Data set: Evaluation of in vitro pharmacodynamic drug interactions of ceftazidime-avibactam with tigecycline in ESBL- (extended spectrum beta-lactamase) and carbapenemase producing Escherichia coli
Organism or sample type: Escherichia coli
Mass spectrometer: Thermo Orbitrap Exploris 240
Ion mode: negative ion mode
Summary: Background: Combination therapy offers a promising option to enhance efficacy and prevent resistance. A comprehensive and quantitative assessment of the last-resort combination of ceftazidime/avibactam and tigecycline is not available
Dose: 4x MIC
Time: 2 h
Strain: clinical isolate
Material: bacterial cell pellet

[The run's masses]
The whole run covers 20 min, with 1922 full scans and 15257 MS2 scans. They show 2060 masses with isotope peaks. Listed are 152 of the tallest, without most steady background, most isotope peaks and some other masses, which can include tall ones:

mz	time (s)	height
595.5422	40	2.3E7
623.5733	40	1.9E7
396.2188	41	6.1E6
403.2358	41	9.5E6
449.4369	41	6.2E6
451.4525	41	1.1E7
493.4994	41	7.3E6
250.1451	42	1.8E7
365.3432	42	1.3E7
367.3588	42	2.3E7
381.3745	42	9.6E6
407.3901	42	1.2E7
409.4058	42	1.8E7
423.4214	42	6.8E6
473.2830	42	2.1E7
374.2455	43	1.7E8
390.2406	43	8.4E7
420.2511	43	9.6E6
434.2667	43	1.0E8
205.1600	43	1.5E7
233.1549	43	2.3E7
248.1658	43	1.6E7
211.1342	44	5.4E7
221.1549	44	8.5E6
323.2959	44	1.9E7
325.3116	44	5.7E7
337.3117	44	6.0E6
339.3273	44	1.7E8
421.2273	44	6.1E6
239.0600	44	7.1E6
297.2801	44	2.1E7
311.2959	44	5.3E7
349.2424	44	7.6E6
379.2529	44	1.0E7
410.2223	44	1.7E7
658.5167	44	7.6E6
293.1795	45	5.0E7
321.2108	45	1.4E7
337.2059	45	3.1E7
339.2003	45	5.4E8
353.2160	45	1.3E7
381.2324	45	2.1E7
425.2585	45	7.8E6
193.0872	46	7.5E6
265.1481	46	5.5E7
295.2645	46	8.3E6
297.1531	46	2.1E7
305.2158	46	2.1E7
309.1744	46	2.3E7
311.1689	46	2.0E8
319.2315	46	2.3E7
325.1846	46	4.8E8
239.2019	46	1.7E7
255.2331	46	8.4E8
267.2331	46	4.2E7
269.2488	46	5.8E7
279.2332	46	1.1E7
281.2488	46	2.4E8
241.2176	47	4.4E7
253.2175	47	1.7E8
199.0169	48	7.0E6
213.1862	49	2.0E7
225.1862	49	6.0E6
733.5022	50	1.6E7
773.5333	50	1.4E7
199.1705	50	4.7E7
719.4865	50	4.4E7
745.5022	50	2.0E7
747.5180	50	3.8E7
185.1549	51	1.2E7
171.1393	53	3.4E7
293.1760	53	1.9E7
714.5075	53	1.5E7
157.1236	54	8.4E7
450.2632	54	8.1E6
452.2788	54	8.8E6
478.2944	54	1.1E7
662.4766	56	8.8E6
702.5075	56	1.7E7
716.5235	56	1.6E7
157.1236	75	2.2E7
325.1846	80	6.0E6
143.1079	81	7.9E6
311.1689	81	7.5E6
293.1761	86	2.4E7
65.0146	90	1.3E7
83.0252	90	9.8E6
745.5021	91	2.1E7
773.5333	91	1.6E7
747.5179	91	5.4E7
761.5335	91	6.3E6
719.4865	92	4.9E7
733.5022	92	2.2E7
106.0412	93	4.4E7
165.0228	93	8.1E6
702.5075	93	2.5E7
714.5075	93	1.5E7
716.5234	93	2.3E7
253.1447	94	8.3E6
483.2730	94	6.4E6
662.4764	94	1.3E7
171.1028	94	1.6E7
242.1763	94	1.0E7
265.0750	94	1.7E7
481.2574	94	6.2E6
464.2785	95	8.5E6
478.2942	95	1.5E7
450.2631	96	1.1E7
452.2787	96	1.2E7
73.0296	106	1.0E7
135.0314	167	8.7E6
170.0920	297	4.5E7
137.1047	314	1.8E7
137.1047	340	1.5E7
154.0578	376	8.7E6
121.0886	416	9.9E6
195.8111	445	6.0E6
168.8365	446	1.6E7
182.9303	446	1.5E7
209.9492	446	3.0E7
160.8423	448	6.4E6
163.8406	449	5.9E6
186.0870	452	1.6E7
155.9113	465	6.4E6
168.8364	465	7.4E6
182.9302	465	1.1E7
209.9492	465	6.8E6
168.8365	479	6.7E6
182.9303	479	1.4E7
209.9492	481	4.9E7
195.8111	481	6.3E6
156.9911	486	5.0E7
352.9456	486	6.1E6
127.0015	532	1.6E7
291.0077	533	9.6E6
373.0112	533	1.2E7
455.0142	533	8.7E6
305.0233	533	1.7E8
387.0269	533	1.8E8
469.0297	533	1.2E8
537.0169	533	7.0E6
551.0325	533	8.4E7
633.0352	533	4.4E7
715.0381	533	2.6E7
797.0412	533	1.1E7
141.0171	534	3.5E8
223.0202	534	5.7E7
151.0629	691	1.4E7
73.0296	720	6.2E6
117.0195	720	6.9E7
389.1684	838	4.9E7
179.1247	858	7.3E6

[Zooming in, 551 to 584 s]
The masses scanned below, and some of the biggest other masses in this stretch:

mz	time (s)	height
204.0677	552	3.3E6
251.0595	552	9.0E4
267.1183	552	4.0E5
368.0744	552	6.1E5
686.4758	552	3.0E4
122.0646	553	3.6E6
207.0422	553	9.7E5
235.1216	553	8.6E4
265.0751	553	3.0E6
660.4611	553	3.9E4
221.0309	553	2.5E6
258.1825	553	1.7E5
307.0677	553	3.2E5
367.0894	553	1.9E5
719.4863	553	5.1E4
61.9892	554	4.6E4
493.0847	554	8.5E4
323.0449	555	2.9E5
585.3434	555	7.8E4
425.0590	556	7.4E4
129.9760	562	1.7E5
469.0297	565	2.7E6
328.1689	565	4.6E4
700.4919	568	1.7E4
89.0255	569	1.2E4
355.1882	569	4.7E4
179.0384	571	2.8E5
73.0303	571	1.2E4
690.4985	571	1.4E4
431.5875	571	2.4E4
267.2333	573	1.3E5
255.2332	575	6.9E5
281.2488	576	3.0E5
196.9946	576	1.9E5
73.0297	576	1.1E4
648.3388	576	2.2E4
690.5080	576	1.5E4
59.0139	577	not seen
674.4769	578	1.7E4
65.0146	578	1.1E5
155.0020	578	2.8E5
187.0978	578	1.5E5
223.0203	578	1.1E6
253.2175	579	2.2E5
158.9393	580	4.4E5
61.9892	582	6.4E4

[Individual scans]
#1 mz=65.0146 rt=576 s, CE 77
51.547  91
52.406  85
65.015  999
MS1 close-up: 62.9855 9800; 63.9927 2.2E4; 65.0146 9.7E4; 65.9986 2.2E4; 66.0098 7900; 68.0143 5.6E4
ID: Best ion formula, uncertain: C3HN2-. This scan alone may not settle the call.

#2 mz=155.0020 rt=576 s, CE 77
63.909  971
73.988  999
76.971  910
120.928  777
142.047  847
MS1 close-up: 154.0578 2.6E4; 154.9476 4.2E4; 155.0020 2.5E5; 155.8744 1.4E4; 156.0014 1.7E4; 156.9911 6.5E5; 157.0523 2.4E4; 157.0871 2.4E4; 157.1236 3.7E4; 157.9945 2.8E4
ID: Best ion formula, uncertain: C3H7O5S-. This scan alone may not settle the call.

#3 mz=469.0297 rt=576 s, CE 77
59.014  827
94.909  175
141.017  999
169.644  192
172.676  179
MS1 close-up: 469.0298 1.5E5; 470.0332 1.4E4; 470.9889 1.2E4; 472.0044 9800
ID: Probably not a sample metabolite as such: salt cluster ion, C12H18O12Na5-. This scan alone may not settle the call. (p = 0.90)

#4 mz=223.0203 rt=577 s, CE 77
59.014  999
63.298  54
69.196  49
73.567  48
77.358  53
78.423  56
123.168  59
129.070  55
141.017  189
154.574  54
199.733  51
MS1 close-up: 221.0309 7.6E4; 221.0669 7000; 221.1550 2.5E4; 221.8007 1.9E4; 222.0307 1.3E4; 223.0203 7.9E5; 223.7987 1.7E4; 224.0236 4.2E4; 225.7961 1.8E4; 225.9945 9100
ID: Probably not a sample metabolite as such: salt cluster ion, C6H9O6Na2-. This scan alone may not settle the call. (p = 0.95)

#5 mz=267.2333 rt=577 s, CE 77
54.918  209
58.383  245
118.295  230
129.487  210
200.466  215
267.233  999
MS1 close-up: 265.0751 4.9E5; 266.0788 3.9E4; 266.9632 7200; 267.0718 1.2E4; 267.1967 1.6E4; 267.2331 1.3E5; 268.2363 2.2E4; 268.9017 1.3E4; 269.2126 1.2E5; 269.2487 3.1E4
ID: Best ion formula, uncertain: C17H31O2-. This scan alone may not settle the call. Some main peaks are unassigned, so the spectrum may be mixed.

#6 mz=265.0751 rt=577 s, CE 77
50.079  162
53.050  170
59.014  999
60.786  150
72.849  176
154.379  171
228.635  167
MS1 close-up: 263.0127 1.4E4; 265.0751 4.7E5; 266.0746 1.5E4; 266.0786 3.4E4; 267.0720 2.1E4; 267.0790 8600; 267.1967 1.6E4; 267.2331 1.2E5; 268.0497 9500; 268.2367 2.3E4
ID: Best ion formula, uncertain: C10H17O6S-. (p = 0.56).
Peak formulas, by exact mass: 59.014 C2H3O2-

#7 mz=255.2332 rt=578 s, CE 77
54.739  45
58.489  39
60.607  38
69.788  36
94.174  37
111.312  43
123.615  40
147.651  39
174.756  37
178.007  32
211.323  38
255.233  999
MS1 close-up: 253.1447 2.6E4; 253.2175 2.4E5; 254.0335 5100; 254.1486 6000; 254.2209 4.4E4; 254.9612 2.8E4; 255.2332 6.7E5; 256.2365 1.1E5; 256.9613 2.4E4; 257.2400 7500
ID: Best ion formula, uncertain: C16H31O2-. This scan alone may not settle the call.

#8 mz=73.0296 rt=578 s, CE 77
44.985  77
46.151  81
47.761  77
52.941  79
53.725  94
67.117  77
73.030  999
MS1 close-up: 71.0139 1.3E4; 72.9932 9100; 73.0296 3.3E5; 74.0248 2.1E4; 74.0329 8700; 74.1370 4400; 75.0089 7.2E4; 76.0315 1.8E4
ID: Ion formula C3H5O2-; adduct and structure open. This scan alone may not settle the call.

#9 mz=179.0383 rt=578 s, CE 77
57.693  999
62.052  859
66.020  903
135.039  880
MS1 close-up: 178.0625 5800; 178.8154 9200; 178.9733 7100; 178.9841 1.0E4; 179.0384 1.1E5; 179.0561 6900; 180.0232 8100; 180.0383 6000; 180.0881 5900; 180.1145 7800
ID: Best ion formula, uncertain: C6H11O4S-. This scan alone may not settle the call. Some main peaks are unassigned, so the spectrum may be mixed.

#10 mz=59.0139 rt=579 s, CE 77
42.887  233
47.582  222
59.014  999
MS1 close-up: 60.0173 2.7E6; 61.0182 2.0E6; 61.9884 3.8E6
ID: Ion formula C2H3O2-; adduct and structure open. This scan alone may not settle the call.

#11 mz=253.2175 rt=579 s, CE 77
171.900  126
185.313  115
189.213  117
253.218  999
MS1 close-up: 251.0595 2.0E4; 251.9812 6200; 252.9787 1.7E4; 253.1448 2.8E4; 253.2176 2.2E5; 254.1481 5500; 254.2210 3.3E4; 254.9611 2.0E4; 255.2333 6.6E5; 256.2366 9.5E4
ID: Ion formula C16H29O2-; adduct and structure open. This scan alone may not settle the call.

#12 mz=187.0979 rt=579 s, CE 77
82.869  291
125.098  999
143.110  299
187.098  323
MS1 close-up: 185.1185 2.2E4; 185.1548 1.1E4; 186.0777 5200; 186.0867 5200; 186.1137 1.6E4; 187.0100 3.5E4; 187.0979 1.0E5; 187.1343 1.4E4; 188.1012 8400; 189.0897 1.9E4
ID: Likely formula C9H16O4 ([M-H]-, ion C9H15O4-). (p = 0.89). Class: Fatty Acyls.
Possible structures for C9H16O4 [M-H]- (probability): 36% Azelaic acid, O=C(O)CCCCCCCC(=O)O | 64% other
Peak formulas, by exact mass: 125.098 C8H13O- (loss of CH2O3) | 187.098 precursor

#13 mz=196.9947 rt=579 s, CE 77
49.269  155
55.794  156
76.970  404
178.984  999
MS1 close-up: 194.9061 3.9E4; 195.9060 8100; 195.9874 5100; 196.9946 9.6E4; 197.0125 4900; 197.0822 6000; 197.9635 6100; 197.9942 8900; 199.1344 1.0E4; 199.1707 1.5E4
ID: Likely inorganic or metal-containing ion. This scan alone may not settle the call. (p = 0.78)

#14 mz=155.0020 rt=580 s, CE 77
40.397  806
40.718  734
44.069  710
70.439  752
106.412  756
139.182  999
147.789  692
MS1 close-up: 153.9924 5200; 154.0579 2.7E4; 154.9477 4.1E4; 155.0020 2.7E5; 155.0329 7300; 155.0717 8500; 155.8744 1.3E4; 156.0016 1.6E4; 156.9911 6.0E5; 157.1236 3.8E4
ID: Best ion formula, uncertain: C3H7O5S-. This scan alone may not settle the call. Some main peaks are unassigned, so the spectrum may be mixed.

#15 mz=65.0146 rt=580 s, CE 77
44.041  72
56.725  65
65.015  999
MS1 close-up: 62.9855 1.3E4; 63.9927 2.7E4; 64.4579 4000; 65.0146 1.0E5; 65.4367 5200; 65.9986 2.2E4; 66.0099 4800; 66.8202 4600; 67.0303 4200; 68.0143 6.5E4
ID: Ion formula C3HN2-; adduct and structure open. This scan alone may not settle the call.

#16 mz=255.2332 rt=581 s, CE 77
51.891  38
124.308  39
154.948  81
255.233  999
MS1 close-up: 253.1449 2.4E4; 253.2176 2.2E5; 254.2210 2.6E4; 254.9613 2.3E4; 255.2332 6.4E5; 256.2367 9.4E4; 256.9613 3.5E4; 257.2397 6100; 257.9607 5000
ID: Ion formula C16H31O2-; adduct and structure open. This scan alone may not settle the call.

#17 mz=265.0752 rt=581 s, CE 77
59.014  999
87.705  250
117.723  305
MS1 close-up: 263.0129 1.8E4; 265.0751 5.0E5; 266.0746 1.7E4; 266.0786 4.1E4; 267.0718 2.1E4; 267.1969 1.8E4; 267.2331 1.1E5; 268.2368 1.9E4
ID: Best ion formula, uncertain: C10H17O6S-. This scan alone may not settle the call. (p = 0.82).
Peak formulas, by exact mass: 59.014 C2H3O2-

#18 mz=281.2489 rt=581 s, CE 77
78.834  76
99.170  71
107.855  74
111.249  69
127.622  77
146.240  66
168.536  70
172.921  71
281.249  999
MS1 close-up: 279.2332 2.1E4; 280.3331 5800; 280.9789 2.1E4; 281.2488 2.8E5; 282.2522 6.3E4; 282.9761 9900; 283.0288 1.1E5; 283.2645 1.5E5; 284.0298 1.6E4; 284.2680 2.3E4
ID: Ion formula C18H33O2-; adduct and structure open. This scan alone may not settle the call.

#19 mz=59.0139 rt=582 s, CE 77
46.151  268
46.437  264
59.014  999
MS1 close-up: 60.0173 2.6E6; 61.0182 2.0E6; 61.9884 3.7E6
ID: Ion formula C2H3O2-; adduct and structure open. This scan alone may not settle the call.

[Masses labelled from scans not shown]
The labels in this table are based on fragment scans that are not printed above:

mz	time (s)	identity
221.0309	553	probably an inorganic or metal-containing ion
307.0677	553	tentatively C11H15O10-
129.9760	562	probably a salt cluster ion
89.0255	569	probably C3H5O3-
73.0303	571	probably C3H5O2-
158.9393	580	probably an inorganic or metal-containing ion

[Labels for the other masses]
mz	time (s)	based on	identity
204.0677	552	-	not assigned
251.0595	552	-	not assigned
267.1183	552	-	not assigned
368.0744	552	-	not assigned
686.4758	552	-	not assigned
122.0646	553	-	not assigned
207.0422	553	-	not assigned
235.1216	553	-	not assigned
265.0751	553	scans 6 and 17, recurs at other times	tentatively C10H17O6S- (perhaps background, or a peak's tail)
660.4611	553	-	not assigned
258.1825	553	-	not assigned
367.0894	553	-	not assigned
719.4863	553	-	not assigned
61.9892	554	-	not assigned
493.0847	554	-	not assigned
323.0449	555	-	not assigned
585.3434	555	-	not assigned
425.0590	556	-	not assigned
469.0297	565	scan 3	probably a salt cluster ion
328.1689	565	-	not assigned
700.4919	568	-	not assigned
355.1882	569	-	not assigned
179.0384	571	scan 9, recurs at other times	tentatively C6H11O4S- (the spectrum may be mixed) (perhaps background, or a peak's tail)
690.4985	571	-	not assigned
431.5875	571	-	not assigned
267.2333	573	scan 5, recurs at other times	tentatively C17H31O2- (the spectrum may be mixed) (perhaps background, or a peak's tail)
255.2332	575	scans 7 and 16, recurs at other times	tentatively C16H31O2- (perhaps background, or a peak's tail)
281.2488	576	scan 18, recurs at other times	probably C18H33O2- (perhaps background, or a peak's tail)
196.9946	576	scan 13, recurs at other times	probably an inorganic or metal-containing ion (perhaps background, or a peak's tail)
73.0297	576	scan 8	probably C3H5O2-
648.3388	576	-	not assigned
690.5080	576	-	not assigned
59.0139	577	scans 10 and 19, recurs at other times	probably C2H3O2- (not in the survey scan, so doubtful) (perhaps background, or a peak's tail)
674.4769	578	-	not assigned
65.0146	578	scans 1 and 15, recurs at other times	tentatively C3HN2- (perhaps background, or a peak's tail)
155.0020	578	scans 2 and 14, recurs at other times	tentatively C3H7O5S- (perhaps background, or a peak's tail)
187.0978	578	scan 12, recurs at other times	probably C9H16O4 [M-H]- (perhaps background, or a peak's tail)
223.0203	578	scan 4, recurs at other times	probably a salt cluster ion (perhaps background, or a peak's tail)
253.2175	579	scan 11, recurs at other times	probably C16H29O2- (perhaps background, or a peak's tail)
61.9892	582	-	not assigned